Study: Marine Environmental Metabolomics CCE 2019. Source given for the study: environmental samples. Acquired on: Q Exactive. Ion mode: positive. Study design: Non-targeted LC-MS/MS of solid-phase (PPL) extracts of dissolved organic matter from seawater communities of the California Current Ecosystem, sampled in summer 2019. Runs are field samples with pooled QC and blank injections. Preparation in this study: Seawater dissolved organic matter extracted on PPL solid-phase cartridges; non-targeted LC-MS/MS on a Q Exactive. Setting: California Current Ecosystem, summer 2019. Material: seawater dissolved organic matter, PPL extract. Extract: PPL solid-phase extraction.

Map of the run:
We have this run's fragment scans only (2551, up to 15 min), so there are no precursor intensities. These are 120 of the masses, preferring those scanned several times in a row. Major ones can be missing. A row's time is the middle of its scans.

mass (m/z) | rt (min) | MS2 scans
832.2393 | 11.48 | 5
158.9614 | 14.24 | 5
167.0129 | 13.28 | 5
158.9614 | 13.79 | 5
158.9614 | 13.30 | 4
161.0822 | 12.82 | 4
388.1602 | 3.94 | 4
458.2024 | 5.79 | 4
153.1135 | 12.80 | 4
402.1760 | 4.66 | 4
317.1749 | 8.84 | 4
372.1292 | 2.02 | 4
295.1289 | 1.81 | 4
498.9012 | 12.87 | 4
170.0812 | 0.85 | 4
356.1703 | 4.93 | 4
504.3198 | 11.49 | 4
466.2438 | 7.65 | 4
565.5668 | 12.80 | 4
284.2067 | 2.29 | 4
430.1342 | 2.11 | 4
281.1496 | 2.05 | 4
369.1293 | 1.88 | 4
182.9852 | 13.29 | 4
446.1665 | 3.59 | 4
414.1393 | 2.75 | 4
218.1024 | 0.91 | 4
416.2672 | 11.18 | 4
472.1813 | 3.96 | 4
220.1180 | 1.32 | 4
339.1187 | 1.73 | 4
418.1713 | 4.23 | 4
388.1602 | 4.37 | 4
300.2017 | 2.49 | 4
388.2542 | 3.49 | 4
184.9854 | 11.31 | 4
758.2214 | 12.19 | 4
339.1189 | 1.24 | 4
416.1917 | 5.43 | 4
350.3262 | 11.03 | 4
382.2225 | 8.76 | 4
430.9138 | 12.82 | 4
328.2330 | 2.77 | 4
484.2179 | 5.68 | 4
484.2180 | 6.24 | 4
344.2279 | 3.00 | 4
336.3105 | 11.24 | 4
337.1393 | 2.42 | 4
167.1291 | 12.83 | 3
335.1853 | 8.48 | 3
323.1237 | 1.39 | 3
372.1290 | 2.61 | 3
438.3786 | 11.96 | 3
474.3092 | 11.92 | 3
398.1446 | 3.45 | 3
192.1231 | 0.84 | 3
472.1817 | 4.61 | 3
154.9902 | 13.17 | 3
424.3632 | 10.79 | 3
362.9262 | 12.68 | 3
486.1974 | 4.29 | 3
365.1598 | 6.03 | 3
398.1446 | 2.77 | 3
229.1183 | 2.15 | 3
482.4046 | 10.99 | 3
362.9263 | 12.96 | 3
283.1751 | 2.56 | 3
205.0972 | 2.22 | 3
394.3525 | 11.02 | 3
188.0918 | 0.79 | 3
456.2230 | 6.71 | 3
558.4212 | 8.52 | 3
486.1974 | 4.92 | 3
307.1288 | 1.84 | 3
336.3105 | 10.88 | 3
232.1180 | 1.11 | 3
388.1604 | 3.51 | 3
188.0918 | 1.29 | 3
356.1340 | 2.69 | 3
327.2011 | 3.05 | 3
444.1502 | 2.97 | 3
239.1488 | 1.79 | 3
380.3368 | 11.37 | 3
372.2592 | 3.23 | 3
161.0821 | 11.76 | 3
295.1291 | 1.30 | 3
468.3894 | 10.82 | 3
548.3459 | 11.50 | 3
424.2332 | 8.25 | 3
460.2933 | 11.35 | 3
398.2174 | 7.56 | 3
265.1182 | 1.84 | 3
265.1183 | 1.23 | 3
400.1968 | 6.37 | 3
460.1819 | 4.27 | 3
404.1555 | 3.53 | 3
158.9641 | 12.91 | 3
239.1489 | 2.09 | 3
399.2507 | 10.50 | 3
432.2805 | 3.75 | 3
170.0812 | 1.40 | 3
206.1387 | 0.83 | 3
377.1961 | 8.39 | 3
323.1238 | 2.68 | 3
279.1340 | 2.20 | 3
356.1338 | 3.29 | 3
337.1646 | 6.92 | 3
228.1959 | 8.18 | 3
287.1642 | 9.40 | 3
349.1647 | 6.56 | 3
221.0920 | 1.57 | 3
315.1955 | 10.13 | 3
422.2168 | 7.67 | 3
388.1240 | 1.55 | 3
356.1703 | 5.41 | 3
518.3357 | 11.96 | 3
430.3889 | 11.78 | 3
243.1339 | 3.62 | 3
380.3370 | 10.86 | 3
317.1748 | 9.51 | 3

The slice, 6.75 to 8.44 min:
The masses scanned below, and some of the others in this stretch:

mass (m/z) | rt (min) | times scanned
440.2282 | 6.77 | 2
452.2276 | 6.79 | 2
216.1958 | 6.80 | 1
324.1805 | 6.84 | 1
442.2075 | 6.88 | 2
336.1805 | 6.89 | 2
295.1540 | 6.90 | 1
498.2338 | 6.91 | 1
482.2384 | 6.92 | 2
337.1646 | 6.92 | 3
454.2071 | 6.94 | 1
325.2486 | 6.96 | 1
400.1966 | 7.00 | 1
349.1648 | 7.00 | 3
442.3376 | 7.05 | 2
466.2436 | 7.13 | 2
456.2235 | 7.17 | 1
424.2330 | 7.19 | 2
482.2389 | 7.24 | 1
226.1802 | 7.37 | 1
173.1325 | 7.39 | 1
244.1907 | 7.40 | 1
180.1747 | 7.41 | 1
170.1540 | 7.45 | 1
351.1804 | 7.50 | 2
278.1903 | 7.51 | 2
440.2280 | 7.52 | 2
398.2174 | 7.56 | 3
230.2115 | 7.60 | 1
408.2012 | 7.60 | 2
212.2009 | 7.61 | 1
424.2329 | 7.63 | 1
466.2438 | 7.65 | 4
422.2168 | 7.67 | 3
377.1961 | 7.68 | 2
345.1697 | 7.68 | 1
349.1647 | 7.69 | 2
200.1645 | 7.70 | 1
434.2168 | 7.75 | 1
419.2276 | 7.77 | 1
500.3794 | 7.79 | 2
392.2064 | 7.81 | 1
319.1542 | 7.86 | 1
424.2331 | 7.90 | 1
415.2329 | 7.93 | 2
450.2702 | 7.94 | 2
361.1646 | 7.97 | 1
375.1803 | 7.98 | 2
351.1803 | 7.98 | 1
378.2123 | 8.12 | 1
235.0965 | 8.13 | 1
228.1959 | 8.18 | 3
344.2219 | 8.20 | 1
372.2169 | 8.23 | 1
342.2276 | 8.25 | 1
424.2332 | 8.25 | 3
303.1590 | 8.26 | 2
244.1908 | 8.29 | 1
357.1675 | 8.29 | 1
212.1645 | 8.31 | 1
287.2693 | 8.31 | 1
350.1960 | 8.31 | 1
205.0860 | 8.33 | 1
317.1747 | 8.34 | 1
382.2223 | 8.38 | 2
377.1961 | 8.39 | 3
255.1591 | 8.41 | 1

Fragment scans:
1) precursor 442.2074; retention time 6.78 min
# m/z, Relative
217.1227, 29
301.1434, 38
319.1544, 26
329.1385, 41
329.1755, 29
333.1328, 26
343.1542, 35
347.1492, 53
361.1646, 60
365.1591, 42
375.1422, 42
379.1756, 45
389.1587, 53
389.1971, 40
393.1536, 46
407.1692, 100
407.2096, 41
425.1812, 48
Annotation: Ion C21H32NO9+, likely [M+NH4]+ of C21H28O9; structure open.

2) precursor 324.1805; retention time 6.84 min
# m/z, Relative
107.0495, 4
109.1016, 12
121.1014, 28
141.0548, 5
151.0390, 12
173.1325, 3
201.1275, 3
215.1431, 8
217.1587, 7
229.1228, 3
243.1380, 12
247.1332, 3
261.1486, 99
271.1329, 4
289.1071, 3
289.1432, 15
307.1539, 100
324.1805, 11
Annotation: Ion C17H26NO5+, likely [M+NH4]+ of C17H22O5; structure open. (p = 0.99).
Peaks:
- 324.1805: precursor
- 271.1329: C17H19O3+ (loss of 2 H2O + NH3)
- 261.1486: C16H21O3+ (loss of CH5NO2)
- 243.1380: C16H19O2+
- 217.1587: C15H21O+
- 215.1431: C15H19O+
- 151.0390: C8H7O3+
- 141.0548: C7H9O3+
- 121.1014: C9H13+
- 109.1016: C8H13+
- 107.0495: C7H7O+

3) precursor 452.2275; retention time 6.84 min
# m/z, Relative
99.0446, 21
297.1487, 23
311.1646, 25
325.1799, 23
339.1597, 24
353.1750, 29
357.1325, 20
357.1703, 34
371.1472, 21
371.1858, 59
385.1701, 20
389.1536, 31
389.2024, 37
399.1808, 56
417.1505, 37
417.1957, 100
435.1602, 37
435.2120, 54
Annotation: Ion C23H34NO8+, likely [M+NH4]+ of C23H30O8; structure open. This scan alone may not settle the call. (p = 0.90).
Peaks:
- 399.1808: C23H27O6+ (loss of 2 H2O + NH3)
- 371.1858: C22H27O5+
- 357.1703: C21H25O5+
- 353.1750: C22H25O4+
- 339.1597: C21H23O4+
- 325.1799: C21H25O3+
- 311.1646: C20H23O3+
- 99.0446: C5H7O2+

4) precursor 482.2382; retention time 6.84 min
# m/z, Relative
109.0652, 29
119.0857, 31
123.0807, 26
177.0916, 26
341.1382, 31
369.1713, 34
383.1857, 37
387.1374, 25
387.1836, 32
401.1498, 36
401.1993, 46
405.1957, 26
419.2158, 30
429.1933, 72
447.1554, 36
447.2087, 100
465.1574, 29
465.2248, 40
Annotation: Ion formula C24H36NO9+; adduct and structure open. (p = 0.99).
Peaks:
- 429.1933: C24H29O7+ (loss of 2 H2O + NH3)
- 419.2158: C19H33NO9+•
- 383.1857: C23H27O5+
- 369.1713: C22H25O5+
- 177.0916: C11H13O2+
- 123.0807: C8H11O+
- 119.0857: C9H11+
- 109.0652: C7H9O+

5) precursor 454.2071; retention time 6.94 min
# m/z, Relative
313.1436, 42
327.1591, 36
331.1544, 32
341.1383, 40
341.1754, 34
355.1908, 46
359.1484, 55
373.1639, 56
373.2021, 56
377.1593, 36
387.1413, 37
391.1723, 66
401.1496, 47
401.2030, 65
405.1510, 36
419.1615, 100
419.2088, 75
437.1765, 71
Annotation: Ion formula C22H32NO9+; adduct and structure open.

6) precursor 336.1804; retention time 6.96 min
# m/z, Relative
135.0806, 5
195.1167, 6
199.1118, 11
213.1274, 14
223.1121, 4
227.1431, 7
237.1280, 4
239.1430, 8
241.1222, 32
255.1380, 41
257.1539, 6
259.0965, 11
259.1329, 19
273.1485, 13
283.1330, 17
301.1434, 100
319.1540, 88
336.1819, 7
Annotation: Ion C18H26NO5+, likely [M+NH4]+ of C18H22O5; structure open.

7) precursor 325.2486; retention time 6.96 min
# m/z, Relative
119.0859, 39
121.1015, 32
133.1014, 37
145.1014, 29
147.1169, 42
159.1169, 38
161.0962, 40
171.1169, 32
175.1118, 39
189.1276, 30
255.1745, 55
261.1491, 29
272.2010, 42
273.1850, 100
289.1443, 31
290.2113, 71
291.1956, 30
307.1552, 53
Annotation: Best ion formula, uncertain: C18H33N2O3+. The call may need more than this one scan. (p = 0.62).
Peaks:
- 272.2010: C18H26NO+ (loss of 2 H2O + NH3)
- 175.1118: C12H15O+
- 171.1169: C13H15+
- 161.0962: C11H13O+
- 159.1169: C12H15+
- 147.1169: C11H15+
- 145.1014: C11H13+
- 133.1014: C10H13+
- 121.1015: C9H13+
- 119.0859: C9H11+

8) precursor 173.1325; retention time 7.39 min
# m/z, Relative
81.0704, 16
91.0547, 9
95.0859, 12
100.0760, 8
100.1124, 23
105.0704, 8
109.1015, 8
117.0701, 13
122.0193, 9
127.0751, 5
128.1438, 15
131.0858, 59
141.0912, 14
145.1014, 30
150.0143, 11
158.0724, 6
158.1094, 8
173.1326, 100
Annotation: Ion formula C13H17+; adduct and structure open. (p = 0.99).
Peaks:
- 173.1326: precursor
- 158.1094: C12H14+•
- 145.1014: C11H13+ (loss of C2H4)
- 131.0858: C10H11+ (loss of C3H6)
- 117.0701: C9H9+ (loss of C4H8)
- 109.1015: C8H13+ (loss of C5H4)
- 105.0704: C8H9+ (loss of C5H8)
- 95.0859: C7H11+ (loss of C6H6)
- 91.0547: C7H7+ (loss of C6H10)
- 81.0704: C6H9+ (loss of C7H8)

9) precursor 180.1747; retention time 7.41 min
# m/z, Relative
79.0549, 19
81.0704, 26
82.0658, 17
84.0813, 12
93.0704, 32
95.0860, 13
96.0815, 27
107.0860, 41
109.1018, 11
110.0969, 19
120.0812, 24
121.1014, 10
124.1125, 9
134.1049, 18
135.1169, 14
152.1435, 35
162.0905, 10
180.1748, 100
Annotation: Ion formula C12H22N+; adduct and structure open. Possibly formed in the source. (p = 1.00).
Peaks:
- 180.1748: precursor
- 152.1435: C10H18N+ (loss of C2H4)
- 135.1169: C10H15+ (loss of C2H7N)
- 124.1125: C8H14N+ (loss of C4H8)
- 121.1014: C9H13+ (loss of C3H9N)
- 110.0969: C7H12N+ (loss of C5H10)
- 109.1018: C8H13+ (loss of C4H9N)
- 107.0860: C8H11+ (loss of C4H11N)
- 96.0815: C6H10N+ (loss of C6H12)
- 95.0860: C7H11+ (loss of C5H11N)
- 93.0704: C7H9+ (loss of C5H13N)
- 84.0813: C5H10N+ (loss of C7H12)
- 82.0658: C5H8N+ (loss of C7H14)
- 81.0704: C6H9+ (loss of C6H13N)
- 79.0549: C6H7+

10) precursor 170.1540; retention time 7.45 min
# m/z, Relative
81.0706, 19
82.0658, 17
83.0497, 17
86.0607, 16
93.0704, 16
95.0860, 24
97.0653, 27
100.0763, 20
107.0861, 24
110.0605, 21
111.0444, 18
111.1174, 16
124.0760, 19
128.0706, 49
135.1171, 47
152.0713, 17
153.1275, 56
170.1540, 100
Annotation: Ion formula C10H20NO+; adduct and structure open. (p = 1.00).
Peaks:
- 170.1540: precursor
- 153.1275: C10H17O+ (loss of NH3)
- 135.1171: C10H15+ (loss of H2O + NH3)
- 111.1174: C8H15+ (loss of C2H5NO)
- 107.0861: C8H11+
- 100.0763: C5H10NO+ (loss of C5H10)
- 97.0653: C6H9O+ (loss of C4H11N)
- 95.0860: C7H11+ (loss of C3H9NO)
- 93.0704: C7H9+
- 86.0607: C4H8NO+ (loss of C6H12)
- 83.0497: C5H7O+ (loss of C5H13N)
- 82.0658: C5H8N+ (loss of C5H12O)
- 81.0706: C6H9+ (loss of C4H11NO)

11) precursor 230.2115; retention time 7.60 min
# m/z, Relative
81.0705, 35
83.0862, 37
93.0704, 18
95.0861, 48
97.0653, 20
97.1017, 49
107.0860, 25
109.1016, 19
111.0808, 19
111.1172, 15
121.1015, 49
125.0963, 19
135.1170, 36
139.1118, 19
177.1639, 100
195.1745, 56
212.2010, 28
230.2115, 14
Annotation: Ion formula C13H28NO2+; adduct and structure open. (p = 0.99). Likely class: Fatty Acyls.
Peaks:
- 230.2115: precursor
- 212.2010: C13H26NO+ (loss of H2O)
- 195.1745: C13H23O+ (loss of H2O + NH3)
- 177.1639: C13H21+ (loss of 2 H2O + NH3)
- 135.1170: C10H15+
- 125.0963: C8H13O+
- 121.1015: C9H13+
- 111.1172: C8H15+
- 111.0808: C7H11O+
- 109.1016: C8H13+
- 107.0860: C8H11+
- 97.1017: C7H13+
- 97.0653: C6H9O+
- 95.0861: C7H11+
- 93.0704: C7H9+
- 83.0862: C6H11+
- 81.0705: C6H9+

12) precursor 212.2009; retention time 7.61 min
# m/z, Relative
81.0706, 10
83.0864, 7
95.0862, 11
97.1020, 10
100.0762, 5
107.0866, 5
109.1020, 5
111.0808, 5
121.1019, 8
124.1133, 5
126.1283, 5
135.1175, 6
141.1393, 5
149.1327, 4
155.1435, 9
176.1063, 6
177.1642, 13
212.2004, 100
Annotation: Ion formula C13H26NO+; adduct and structure open. (p = 0.97).
Peaks:
- 212.2004: precursor
- 177.1642: C13H21+ (loss of H2O + NH3)
- 155.1435: C10H19O+ (loss of C3H7N)
- 149.1327: C11H17+
- 135.1175: C10H15+
- 126.1283: C8H16N+ (loss of C5H10O)
- 124.1133: C8H14N+ (loss of C5H12O)
- 111.0808: C7H11O+
- 109.1020: C8H13+
- 107.0866: C8H11+
- 100.0762: C5H10NO+
- 97.1020: C7H13+
- 95.0862: C7H11+
- 83.0864: C6H11+
- 81.0706: C6H9+

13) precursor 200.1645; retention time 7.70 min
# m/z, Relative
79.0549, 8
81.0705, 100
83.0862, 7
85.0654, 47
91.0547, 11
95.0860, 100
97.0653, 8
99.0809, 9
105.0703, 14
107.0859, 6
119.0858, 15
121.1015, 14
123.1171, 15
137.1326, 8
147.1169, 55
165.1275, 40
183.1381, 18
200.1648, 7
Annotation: Ion formula C11H22NO2+; adduct and structure open. (p = 0.96).
Peaks:
- 200.1648: precursor
- 183.1381: C11H19O2+ (loss of NH3)
- 165.1275: C11H17O+ (loss of H2O + NH3)
- 147.1169: C11H15+ (loss of 2 H2O + NH3)
- 137.1326: C10H17+ (loss of CH5NO2)
- 123.1171: C9H15+ (loss of C2H7NO2)
- 121.1015: C9H13+
- 119.0858: C9H11+
- 107.0859: C8H11+
- 105.0703: C8H9+
- 99.0809: C6H11O+
- 97.0653: C6H9O+
- 95.0860: C7H11+
- 91.0547: C7H7+
- 85.0654: C5H9O+
- 83.0862: C6H11+
- 81.0705: C6H9+
- 79.0549: C6H7+

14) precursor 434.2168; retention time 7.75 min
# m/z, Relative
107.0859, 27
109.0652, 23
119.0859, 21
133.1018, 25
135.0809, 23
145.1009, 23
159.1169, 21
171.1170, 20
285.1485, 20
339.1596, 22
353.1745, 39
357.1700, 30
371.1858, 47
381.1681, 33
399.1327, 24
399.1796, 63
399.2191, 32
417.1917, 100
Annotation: Ion C23H32NO7+, likely [M+NH4]+ of C23H28O7; structure open. (p = 0.93).
Peaks:
- 417.1917: C23H29O7+ (loss of NH3)
- 371.1858: C22H27O5+ (loss of CH5NO2)
- 357.1700: C21H25O5+ (loss of C2H7NO2)
- 339.1596: C21H23O4+
- 285.1485: C18H21O3+
- 171.1170: C13H15+
- 159.1169: C12H15+
- 145.1009: C11H13+
- 135.0809: C9H11O+
- 133.1018: C10H13+
- 119.0859: C9H11+
- 109.0652: C7H9O+
- 107.0859: C8H11+

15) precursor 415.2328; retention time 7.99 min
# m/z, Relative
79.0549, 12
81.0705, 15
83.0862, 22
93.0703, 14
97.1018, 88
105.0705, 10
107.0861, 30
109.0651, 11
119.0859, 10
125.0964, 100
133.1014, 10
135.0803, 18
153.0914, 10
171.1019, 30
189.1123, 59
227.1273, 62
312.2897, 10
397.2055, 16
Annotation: Ion formula C21H35O8+; adduct and structure open. (p = 0.94).
Peaks:
- 189.1123: C9H17O4+
- 171.1019: C9H15O3+
- 153.0914: C9H13O2+
- 135.0803: C9H11O+
- 133.1014: C10H13+
- 125.0964: C8H13O+
- 119.0859: C9H11+
- 109.0651: C7H9O+
- 107.0861: C8H11+
- 105.0705: C8H9+
- 97.1018: C7H13+
- 93.0703: C7H9+
- 83.0862: C6H11+
- 81.0705: C6H9+
- 79.0549: C6H7+

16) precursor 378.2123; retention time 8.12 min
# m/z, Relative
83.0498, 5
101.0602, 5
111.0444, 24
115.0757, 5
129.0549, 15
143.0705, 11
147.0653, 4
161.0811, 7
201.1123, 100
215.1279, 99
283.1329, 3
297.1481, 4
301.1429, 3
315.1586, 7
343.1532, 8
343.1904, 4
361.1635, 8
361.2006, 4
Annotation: Ion C17H32NO8+, likely [M+NH4]+ of C17H28O8; structure open. (p = 1.00). Likely class: Carboxylic acids and derivatives.
Peaks:
- 215.1279: C11H19O4+
- 201.1123: C10H17O4+
- 161.0811: C7H13O4+
- 147.0653: C6H11O4+
- 143.0705: C7H11O3+
- 129.0549: C6H9O3+
- 115.0757: C6H11O2+
- 111.0444: C6H7O2+
- 101.0602: C5H9O2+
- 83.0498: C5H7O+

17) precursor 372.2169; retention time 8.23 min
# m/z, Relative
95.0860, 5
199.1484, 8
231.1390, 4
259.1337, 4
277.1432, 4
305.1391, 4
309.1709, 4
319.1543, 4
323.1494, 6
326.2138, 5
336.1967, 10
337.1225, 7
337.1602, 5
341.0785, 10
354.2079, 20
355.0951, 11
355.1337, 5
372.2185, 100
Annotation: Ion formula C22H30NO4+; adduct and structure open. (p = 0.98).
Peaks:
- 372.2185: precursor
- 354.2079: C22H28NO3+ (loss of H2O)
- 336.1967: C22H26NO2+ (loss of 2 H2O)
- 259.1337: C16H19O3+
- 231.1390: C15H19O2+
- 199.1484: C15H19+
- 95.0860: C7H11+

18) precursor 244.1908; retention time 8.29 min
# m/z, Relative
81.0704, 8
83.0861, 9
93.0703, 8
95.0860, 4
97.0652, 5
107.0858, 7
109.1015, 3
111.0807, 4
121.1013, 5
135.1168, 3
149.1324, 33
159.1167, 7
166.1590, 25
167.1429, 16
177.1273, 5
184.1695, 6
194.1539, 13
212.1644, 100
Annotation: Ion C13H26NO3+, likely [M+H]+ of C13H25NO3; structure open. (p = 1.00). Likely class: Fatty Acyls.
Peaks:
- 212.1644: C12H22NO2+ (loss of CH4O)
- 194.1539: C12H20NO+
- 184.1695: C11H22NO+ (loss of C2H4O2)
- 177.1273: C12H17O+
- 167.1429: C11H19O+ (loss of C2H7NO2)
- 166.1590: C11H20N+ (loss of C2H6O3)
- 159.1167: C12H15+
- 149.1324: C11H17+
- 121.1013: C9H13+
- 111.0807: C7H11O+
- 107.0858: C8H11+
- 97.0652: C6H9O+
- 95.0860: C7H11+
- 93.0703: C7H9+
- 83.0861: C6H11+
- 81.0704: C6H9+

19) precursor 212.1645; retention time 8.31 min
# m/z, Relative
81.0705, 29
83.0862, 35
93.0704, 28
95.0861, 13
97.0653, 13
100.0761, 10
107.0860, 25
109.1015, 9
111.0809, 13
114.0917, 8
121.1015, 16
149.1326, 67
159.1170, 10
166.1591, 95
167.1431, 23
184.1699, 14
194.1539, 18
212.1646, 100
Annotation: Ion formula C12H22NO2+; adduct and structure open. (p = 1.00).
Peaks:
- 212.1646: precursor
- 194.1539: C12H20NO+ (loss of H2O)
- 184.1699: C11H22NO+ (loss of CO)
- 167.1431: C11H19O+ (loss of CH3NO)
- 166.1591: C11H20N+ (loss of CH2O2)
- 159.1170: C12H15+ (loss of 2 H2O + NH3)
- 149.1326: C11H17+ (loss of CH5NO2)
- 121.1015: C9H13+ (loss of C3H9NO2)
- 114.0917: C6H12NO+ (loss of C6H10O)
- 111.0809: C7H11O+
- 109.1015: C8H13+
- 107.0860: C8H11+
- 100.0761: C5H10NO+
- 97.0653: C6H9O+
- 95.0861: C7H11+
- 93.0704: C7H9+
- 83.0862: C6H11+
- 81.0705: C6H9+

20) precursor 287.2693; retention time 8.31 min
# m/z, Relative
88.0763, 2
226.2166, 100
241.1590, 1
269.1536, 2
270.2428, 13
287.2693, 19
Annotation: Ion C16H35N2O2+, likely [M+H]+ of C16H34N2O2; structure open. (p = 0.99).
Structure candidates for C16H34N2O2 [M+H]+, most likely first:
- N-[2-(2-hydroxyethylamino)ethyl]dodecanamide, CCCCCCCCCCCC(=O)NCCNCCO (0.23)
- none of these (0.77)
Peaks:
- 287.2693: precursor
- 270.2428: C16H32NO2+ (loss of NH3)
- 226.2166: C14H28NO+ (loss of C2H7NO)

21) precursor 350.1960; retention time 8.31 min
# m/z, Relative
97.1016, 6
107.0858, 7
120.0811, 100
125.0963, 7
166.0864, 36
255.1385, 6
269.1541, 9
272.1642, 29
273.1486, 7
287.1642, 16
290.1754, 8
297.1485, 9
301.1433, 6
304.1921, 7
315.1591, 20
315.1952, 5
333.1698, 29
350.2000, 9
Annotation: Ion C19H28NO5+, likely [M+H]+ of C19H27NO5; structure open. (p = 0.96). Likely class: Carboxylic acids and derivatives.
Structure candidates for C19H27NO5 [M+H]+, most likely first:
- O=C(O)CCCCCCCCC(=O)NC(Cc1ccccc1)C(=O)O (in silico) (0.13)
- COC(=O)CCCCCCCC(=O)NC(Cc1ccccc1)C(=O)O (in silico) (0.04)
- none of these (0.83)
Peaks:
- 350.2000: precursor
- 333.1698: C19H25O5+ (loss of NH3)
- 304.1921: C18H26NO3+ (loss of CH2O2)
- 290.1754: C17H24NO3+ (loss of C2H4O2)
- 287.1642: C18H23O3+ (loss of CH5NO2)
- 273.1486: C17H21O3+ (loss of C2H7NO2)
- 269.1541: C18H21O2+
- 255.1385: C17H19O2+
- 166.0864: C9H12NO2+
- 125.0963: C8H13O+
- 120.0811: C8H10N+
- 107.0858: C8H11+
- 97.1016: C7H13+

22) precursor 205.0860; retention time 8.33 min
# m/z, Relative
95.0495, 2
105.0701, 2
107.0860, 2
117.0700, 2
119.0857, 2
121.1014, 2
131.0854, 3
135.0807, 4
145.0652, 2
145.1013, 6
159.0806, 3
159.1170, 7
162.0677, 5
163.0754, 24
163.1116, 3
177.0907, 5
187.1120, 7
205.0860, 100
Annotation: Ion formula C12H13O3+; adduct and structure open. (p = 1.00).
Peaks:
- 205.0860: precursor
- 177.0907: C11H13O2+ (loss of CO)
- 163.0754: C10H11O2+ (loss of C2H2O)
- 162.0677: C10H10O2+•
- 159.0806: C11H11O+ (loss of CH2O2)
- 145.0652: C10H9O+ (loss of C2H4O2)
- 135.0807: C9H11O+ (loss of C3H2O2)
- 131.0854: C10H11+ (loss of C2H2O3)
- 121.1014: C9H13+ (loss of C3O3)
- 119.0857: C9H11+ (loss of C3H2O3)
- 117.0700: C9H9+ (loss of C3H4O3)
- 107.0860: C8H11+ (loss of C4H2O3)
- 105.0701: C8H9+
- 95.0495: C6H7O+

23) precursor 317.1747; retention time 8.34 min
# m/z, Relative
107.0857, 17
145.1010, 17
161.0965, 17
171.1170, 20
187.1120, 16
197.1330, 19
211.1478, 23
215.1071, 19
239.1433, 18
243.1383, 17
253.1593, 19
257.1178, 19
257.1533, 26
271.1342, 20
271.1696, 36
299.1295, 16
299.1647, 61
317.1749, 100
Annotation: Ion formula C19H25O4+; adduct and structure open. (p = 1.00).
Peaks:
- 317.1749: precursor
- 299.1647: C19H23O3+ (loss of H2O)
- 271.1696: C18H23O2+ (loss of CH2O2)
- 271.1342: C17H19O3+ (loss of C2H6O)
- 257.1178: C16H17O3+ (loss of C3H8O)
- 253.1593: C18H21O+ (loss of CH2O2 + H2O)
- 243.1383: C16H19O2+ (loss of C3H6O2)
- 239.1433: C17H19O+ (loss of C2H6O3)
- 215.1071: C14H15O2+
- 197.1330: C15H17+
- 187.1120: C13H15O+
- 171.1170: C13H15+
- 161.0965: C11H13O+
- 145.1010: C11H13+
- 107.0857: C8H11+

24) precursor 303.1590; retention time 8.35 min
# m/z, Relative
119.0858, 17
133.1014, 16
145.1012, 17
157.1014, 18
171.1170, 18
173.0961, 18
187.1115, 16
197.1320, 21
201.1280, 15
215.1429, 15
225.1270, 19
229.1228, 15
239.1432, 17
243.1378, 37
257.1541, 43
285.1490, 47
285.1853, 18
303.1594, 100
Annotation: Ion formula C18H23O4+; adduct and structure open. (p = 1.00).
Peaks:
- 303.1594: precursor
- 285.1490: C18H21O3+ (loss of H2O)
- 257.1541: C17H21O2+ (loss of CH2O2)
- 243.1378: C16H19O2+ (loss of C2H4O2)
- 239.1432: C17H19O+ (loss of CH2O2 + H2O)
- 229.1228: C15H17O2+ (loss of C3H6O2)
- 215.1429: C15H19O+ (loss of C3H4O3)
- 201.1280: C14H17O+
- 187.1115: C13H15O+
- 173.0961: C12H13O+
- 171.1170: C13H15+
- 157.1014: C12H13+
- 145.1012: C11H13+
- 133.1014: C10H13+
- 119.0858: C9H11+

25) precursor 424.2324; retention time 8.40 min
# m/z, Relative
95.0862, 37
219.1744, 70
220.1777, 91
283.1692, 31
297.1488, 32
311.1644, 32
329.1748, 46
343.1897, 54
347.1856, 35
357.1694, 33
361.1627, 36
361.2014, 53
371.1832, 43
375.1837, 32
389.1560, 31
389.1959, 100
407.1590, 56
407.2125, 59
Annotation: Ion formula C22H34NO7+; adduct and structure open. (p = 1.00).
Peaks:
- 389.1959: C22H29O6+ (loss of H2O + NH3)
- 361.2014: C21H29O5+ (loss of CH5NO2)
- 347.1856: C20H27O5+ (loss of C2H7NO2)
- 329.1748: C20H25O4+
- 311.1644: C20H23O3+
- 297.1488: C19H21O3+
- 219.1744: C15H23O+
- 95.0862: C7H11+

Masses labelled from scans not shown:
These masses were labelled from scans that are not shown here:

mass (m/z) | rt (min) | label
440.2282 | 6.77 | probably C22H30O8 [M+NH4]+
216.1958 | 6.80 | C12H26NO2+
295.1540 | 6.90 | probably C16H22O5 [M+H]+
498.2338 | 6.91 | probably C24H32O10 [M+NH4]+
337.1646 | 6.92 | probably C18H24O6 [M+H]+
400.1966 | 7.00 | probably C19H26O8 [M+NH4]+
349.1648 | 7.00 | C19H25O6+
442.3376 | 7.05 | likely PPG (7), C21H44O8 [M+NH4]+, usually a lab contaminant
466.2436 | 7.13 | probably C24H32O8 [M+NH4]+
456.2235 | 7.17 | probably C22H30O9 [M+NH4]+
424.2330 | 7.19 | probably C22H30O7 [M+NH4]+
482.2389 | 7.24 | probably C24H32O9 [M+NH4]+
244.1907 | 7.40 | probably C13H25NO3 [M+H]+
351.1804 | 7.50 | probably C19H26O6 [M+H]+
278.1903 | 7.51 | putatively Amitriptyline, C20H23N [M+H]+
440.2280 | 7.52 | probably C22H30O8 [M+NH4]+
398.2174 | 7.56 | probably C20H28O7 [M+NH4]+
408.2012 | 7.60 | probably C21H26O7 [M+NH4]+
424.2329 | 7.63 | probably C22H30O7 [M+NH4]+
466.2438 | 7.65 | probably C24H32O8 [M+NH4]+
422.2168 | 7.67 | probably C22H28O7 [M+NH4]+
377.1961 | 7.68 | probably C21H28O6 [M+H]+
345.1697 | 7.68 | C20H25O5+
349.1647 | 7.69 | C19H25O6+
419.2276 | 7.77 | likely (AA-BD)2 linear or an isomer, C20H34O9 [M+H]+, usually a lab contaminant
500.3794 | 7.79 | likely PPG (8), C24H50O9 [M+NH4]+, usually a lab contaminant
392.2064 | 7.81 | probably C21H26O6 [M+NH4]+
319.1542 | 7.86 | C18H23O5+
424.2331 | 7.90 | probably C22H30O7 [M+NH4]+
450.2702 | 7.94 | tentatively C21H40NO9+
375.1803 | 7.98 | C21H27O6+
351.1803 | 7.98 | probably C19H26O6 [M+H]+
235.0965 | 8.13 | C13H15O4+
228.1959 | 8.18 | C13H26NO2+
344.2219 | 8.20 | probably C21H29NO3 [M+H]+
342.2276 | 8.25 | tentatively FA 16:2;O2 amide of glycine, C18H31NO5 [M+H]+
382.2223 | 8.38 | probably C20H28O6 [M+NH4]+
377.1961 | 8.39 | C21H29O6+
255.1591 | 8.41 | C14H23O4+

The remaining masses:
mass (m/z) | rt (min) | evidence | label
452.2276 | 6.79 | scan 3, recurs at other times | probably C23H30O8 [M+NH4]+ (perhaps background, or a peak's tail)
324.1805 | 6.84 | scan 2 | probably C17H22O5 [M+NH4]+
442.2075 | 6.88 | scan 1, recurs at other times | probably C21H28O9 [M+NH4]+ (perhaps background, or a peak's tail)
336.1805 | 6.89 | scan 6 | probably C18H22O5 [M+NH4]+
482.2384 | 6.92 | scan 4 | C24H36NO9+
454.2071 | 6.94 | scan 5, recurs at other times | probably C22H32NO9+ (perhaps background, or a peak's tail)
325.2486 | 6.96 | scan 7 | tentatively C18H33N2O3+
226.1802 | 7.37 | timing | probably [M+H-H2O]+ of the molecule that gives 244.1907 (C13H25NO3)
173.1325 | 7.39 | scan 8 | C13H17+
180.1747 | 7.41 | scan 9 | C12H22N+
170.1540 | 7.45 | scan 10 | C10H20NO+
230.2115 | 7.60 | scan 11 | C13H28NO2+
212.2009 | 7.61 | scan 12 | C13H26NO+
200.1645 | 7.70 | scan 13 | C11H22NO2+
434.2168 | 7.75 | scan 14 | probably C23H28O7 [M+NH4]+
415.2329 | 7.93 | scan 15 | C21H35O8+
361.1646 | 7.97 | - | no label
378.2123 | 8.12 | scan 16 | probably C17H28O8 [M+NH4]+
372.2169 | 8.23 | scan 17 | C22H30NO4+
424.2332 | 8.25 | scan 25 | C22H34NO7+
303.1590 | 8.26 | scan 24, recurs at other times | C18H23O4+ (perhaps background, or a peak's tail)
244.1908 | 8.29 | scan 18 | probably C13H25NO3 [M+H]+
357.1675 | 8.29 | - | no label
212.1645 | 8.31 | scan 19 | C12H22NO2+
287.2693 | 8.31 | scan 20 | probably C16H34N2O2 [M+H]+
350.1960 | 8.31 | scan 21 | probably C19H27NO5 [M+H]+
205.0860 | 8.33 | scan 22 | C12H13O3+
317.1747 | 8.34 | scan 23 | C19H25O4+

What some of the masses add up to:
- At 7.40 min, 2 masses probably come from one molecule, C13H25NO3: 244.1907 [M+H]+ and 226.1802 [M+H-H2O]+.